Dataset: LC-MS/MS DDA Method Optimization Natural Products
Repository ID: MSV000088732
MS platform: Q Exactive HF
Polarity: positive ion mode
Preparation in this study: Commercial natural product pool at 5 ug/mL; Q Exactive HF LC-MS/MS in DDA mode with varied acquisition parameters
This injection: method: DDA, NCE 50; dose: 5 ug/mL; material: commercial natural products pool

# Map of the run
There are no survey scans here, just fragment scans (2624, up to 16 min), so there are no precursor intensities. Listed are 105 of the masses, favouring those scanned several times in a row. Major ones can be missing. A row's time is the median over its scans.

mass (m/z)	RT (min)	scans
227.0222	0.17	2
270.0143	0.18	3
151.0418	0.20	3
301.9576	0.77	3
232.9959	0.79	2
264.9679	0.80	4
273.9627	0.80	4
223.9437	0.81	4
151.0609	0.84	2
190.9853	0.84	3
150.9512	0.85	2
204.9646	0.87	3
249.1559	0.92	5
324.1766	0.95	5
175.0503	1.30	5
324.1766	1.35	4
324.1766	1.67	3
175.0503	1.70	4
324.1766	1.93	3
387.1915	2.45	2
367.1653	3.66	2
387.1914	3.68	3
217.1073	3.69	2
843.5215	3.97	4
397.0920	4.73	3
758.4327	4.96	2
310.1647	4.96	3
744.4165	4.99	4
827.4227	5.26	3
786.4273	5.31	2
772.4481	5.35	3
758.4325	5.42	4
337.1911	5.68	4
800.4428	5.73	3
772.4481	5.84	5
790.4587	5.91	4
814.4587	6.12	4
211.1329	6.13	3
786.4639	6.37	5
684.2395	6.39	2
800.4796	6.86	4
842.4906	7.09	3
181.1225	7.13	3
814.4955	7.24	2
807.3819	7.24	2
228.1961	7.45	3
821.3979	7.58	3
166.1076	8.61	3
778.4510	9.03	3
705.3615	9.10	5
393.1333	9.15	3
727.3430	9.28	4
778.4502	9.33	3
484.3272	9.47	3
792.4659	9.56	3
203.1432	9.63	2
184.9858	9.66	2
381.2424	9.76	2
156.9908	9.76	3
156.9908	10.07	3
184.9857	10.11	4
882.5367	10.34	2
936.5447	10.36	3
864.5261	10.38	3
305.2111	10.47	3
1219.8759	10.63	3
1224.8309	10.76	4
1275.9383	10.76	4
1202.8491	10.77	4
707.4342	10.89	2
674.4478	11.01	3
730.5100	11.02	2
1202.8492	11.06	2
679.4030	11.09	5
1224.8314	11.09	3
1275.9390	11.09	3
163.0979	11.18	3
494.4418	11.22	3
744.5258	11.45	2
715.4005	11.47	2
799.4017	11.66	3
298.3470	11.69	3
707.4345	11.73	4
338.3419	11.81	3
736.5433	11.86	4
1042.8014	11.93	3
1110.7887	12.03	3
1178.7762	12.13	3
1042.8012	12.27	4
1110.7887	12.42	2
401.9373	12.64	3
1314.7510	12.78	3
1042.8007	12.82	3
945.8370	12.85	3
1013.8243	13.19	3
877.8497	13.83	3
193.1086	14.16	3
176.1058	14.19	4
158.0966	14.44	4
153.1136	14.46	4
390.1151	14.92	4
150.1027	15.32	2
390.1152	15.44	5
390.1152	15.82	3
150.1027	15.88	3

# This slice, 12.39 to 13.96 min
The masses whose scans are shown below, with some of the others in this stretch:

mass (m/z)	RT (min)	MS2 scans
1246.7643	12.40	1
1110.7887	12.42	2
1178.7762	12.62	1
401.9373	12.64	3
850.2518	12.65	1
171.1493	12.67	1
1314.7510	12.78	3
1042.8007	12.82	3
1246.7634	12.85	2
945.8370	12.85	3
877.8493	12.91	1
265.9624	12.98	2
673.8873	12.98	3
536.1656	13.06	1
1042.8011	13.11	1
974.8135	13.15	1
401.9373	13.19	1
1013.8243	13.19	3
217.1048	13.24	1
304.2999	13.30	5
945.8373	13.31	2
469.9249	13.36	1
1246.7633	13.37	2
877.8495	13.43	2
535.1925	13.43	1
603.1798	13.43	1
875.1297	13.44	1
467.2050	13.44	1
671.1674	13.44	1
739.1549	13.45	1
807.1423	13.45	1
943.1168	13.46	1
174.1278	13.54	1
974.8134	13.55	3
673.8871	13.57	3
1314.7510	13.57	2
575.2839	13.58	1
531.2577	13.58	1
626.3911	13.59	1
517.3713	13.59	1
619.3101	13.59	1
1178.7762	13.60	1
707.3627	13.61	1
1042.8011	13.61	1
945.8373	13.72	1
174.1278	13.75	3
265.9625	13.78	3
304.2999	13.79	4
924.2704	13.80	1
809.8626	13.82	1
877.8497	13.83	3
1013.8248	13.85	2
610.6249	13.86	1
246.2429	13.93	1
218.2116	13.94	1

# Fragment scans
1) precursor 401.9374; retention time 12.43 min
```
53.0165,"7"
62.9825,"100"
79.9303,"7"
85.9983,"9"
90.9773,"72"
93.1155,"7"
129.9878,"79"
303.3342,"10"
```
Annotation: Reads as inorganic or metal-containing ion. Confidence 0.80.

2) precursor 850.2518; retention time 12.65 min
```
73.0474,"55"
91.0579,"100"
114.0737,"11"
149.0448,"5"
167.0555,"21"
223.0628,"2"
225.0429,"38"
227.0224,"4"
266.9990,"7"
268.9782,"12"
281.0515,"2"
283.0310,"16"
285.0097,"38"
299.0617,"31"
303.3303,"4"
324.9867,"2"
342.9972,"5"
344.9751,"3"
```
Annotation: Reads as siloxane background ion. Confidence 0.95.

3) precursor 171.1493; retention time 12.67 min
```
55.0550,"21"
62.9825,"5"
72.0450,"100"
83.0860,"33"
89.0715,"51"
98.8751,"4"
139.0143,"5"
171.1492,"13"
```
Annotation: Ion C9H19N2O+, likely [M+H]+ of C9H18N2O; structure open. Confidence 0.89.
Chance of each structure for C9H18N2O [M+H]+:
- 3-Cyclohexyl-1,1-dimethylurea, CN(C)C(=O)NC1CCCCC1 (15%)
- something else (85%)
Assigned peaks:
- 171.1492: precursor
- 89.0715: C3H9N2O+ (loss of C6H10)
- 83.0860: C6H11+ (loss of C3H8N2O)
- 72.0450: C3H6NO+ (loss of C6H13N)
- 55.0550: C4H7+

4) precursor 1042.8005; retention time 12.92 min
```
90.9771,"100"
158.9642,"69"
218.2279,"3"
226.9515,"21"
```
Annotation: Reads as salt cluster ion. Confidence 0.68.

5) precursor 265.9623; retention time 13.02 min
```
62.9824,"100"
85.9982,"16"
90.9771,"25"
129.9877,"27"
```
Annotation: Reads as inorganic or metal-containing ion. Confidence 0.80.

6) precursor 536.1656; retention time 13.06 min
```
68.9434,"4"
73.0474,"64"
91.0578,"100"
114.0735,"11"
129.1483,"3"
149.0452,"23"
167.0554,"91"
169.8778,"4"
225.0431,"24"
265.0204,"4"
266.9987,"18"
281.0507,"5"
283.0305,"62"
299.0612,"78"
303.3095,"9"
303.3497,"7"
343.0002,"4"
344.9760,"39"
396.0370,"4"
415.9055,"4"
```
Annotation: Reads as siloxane background ion. A better scan would help confirm this. Confidence 0.93.

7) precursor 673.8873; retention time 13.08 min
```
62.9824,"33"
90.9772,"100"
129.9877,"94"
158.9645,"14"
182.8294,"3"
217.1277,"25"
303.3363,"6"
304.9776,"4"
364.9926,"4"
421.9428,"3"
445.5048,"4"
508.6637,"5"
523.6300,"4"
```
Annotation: Reads as inorganic or metal-containing ion. Confidence 0.80.

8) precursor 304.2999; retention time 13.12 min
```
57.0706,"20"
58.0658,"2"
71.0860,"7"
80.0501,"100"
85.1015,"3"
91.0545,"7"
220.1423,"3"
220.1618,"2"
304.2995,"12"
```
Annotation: Tentatively Benzododecinium, CCCCCCCCCCCC[N+](C)(C)Cc1ccccc1 or a related isomer (C21H38N, [M]+). Confidence 0.61.
Assigned peaks:
- 304.2995: precursor
- 91.0545: C7H7+
- 80.0501: C5H6N+
- 71.0860: C5H11+
- 57.0706: C4H9+

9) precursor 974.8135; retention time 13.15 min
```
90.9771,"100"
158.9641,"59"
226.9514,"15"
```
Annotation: Reads as salt cluster ion. Confidence 0.79.

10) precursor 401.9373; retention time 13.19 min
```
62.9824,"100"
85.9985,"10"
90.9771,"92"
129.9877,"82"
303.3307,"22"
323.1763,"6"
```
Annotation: Reads as inorganic or metal-containing ion. Confidence 0.80.

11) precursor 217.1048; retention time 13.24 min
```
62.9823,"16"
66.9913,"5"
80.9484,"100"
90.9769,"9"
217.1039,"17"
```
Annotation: Reads as inorganic or metal-containing ion. A better scan would help confirm this. Confidence 0.78.

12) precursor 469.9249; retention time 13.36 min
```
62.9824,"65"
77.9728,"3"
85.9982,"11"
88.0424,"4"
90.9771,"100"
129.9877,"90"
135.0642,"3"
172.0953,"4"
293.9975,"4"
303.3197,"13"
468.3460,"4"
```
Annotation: Reads as inorganic or metal-containing ion. Confidence 0.80.

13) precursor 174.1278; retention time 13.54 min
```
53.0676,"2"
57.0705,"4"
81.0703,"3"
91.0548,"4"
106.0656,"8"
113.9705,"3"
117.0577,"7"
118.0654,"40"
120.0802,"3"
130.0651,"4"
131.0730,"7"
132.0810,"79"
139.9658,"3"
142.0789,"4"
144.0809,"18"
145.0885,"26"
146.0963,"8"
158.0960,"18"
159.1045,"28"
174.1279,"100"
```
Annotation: Likely 2,2,4-Trimethyl-1,2-dihydroquinoline, CC1=CC(C)(C)Nc2ccccc21 or a close isomer (C12H15N, [M+H]+). Confidence 0.73.
Chance of each structure for C12H15N [M+H]+:
- 2,2,4-Trimethyl-1,2-dihydroquinoline, CC1=CC(C)(C)Nc2ccccc21 (48%)
- something else (52%)
Assigned peaks:
- 174.1279: precursor
- 159.1045: C11H13N+•
- 158.0960: C11H12N+ (loss of CH4)
- 146.0963: C10H12N+ (loss of C2H4)
- 145.0885: C10H11N+•
- 144.0809: C10H10N+ (loss of C2H6)
- 132.0810: C9H10N+ (loss of C3H6)
- 130.0651: C9H8N+ (loss of C3H8)
- 118.0654: C8H8N+ (loss of C4H8)
- 106.0656: C7H8N+ (loss of C5H8)
- 91.0548: C7H7+ (loss of C5H9N)
- 81.0703: C6H9+ (loss of C6H7N)
- 57.0705: C4H9+

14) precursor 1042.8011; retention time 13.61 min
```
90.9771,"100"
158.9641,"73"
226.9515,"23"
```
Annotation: Reads as salt cluster ion. Confidence 0.68.

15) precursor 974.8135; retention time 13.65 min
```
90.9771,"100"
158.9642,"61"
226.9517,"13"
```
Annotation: Reads as salt cluster ion. Confidence 0.79.

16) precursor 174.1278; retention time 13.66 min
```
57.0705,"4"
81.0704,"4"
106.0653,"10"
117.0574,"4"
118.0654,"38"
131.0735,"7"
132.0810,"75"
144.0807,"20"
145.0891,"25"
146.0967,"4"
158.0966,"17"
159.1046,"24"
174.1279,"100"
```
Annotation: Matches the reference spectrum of 2,2,4-Trimethyl-1,2-dihydroquinoline. Formula C12H15N, ion [M+H]+, structure CC1(C)C=C(C)c2ccccc2N1.
Assigned peaks:
- 174.1279: precursor
- 159.1046: C11H13N+•
- 158.0966: C11H12N+ (loss of CH4)
- 145.0891: C10H11N+•
- 144.0807: C10H10N+ (loss of C2H6)
- 132.0810: C9H10N+ (loss of C3H6)
- 118.0654: C8H8N+ (loss of C4H8)

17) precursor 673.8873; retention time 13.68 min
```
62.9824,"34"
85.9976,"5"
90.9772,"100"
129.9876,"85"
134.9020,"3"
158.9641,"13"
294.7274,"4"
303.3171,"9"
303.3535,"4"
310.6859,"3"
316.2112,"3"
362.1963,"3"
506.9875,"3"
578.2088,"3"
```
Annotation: Reads as inorganic or metal-containing ion. Confidence 0.80.

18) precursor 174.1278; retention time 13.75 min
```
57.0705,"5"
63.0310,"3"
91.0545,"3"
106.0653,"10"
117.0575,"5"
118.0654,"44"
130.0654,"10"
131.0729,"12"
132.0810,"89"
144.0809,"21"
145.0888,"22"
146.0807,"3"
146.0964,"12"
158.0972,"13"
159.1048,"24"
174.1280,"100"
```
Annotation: Level 2: 2,2,4-Trimethyl-1,2-dihydroquinoline | C12H15N | [M+H]+ | CC1=CC(C)(C)Nc2ccccc21.
Assigned peaks:
- 174.1280: precursor
- 159.1048: C11H13N+•
- 158.0972: C11H12N+ (loss of CH4)
- 146.0964: C10H12N+ (loss of C2H4)
- 145.0888: C10H11N+•
- 144.0809: C10H10N+ (loss of C2H6)
- 132.0810: C9H10N+ (loss of C3H6)
- 131.0729: C9H9N+•
- 130.0654: C9H8N+ (loss of C3H8)
- 118.0654: C8H8N+ (loss of C4H8)
- 106.0653: C7H8N+ (loss of C5H8)
- 91.0545: C7H7+ (loss of C5H9N)
- 57.0705: C4H9+

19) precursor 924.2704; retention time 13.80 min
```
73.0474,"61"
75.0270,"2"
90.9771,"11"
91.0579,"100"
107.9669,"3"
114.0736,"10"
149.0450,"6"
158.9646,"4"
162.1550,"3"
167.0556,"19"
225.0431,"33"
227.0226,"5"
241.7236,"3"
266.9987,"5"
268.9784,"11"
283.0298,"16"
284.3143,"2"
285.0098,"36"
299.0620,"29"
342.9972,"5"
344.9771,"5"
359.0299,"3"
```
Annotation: Reads as siloxane background ion. Confidence 0.95.

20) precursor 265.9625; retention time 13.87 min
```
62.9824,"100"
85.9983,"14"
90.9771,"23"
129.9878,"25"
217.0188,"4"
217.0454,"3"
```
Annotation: Reads as inorganic or metal-containing ion. Confidence 0.80.

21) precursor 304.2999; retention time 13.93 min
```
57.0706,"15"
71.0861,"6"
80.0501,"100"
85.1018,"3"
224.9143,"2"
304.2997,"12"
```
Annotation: [M]+ of C21H38N: Cetylpyridinium, CCCCCCCCCCCCCCCC[n+]1ccccc1, or an isomer much like it. Confidence 0.96. Likely class: Pyridines and derivatives.
Chance of each structure for C21H38N [M]+:
- Cetylpyridinium, CCCCCCCCCCCCCCCC[n+]1ccccc1 (49%)
- something else (51%)
Assigned peaks:
- 304.2997: precursor
- 80.0501: C5H6N+
- 71.0861: C5H11+
- 57.0706: C4H9+

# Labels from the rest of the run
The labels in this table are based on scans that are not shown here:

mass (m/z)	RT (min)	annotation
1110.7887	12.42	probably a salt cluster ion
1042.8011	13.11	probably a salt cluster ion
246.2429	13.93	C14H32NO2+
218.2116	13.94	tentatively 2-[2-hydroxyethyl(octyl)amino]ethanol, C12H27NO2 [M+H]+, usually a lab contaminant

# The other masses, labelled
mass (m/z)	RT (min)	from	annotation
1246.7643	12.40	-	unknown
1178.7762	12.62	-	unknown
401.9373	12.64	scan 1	probably an inorganic or metal-containing ion
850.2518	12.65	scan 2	probably a siloxane background ion
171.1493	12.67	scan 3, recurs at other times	probably C9H18N2O [M+H]+ (perhaps background, or a peak's tail)
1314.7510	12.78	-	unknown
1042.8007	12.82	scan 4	probably a salt cluster ion
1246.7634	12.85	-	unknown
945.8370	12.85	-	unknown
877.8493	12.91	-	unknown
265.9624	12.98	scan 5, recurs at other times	probably an inorganic or metal-containing ion (perhaps background, or a peak's tail)
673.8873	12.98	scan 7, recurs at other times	probably an inorganic or metal-containing ion (perhaps background, or a peak's tail)
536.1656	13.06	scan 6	probably a siloxane background ion
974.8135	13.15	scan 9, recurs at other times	probably a salt cluster ion (perhaps background, or a peak's tail)
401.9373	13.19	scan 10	probably an inorganic or metal-containing ion
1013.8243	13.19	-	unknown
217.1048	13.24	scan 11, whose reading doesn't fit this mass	unknown
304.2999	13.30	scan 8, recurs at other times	tentatively Benzododecinium or an isomer, C21H38N [M]+, usually a lab contaminant (perhaps background, or a peak's tail)
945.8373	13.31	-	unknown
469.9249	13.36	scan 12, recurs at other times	probably an inorganic or metal-containing ion (perhaps background, or a peak's tail)
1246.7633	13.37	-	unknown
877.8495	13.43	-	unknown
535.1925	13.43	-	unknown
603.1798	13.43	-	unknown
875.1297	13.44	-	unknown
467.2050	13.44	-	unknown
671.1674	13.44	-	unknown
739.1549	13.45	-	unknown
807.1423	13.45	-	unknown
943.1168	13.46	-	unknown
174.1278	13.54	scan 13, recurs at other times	likely 2,2,4-Trimethyl-1,2-dihydroquinoline or an isomer, C12H15N [M+H]+, usually a lab contaminant (perhaps background, or a peak's tail)
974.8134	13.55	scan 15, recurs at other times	probably a salt cluster ion (perhaps background, or a peak's tail)
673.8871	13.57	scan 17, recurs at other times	probably an inorganic or metal-containing ion (perhaps background, or a peak's tail)
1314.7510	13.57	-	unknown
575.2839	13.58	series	probably a PEG-type polymer or detergent, in a series with steps of C2H4O
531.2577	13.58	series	probably a PEG-type polymer or detergent, in a series with steps of C2H4O
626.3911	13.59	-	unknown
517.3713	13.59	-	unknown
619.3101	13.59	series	probably a PEG-type polymer or detergent, in a series with steps of C2H4O
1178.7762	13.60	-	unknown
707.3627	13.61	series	probably a PEG-type polymer or detergent, in a series with steps of C2H4O
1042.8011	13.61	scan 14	probably a salt cluster ion
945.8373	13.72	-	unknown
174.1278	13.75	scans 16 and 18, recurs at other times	putatively 2,2,4-Trimethyl-1,2-dihydroquinoline, C12H15N [M+H]+, usually a lab contaminant (perhaps background, or a peak's tail)
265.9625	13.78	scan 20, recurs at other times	probably an inorganic or metal-containing ion (perhaps background, or a peak's tail)
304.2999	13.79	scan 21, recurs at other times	Cetylpyridinium or an isomer, C21H38N [M]+, usually a lab contaminant (perhaps background, or a peak's tail)
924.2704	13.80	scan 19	probably a siloxane background ion
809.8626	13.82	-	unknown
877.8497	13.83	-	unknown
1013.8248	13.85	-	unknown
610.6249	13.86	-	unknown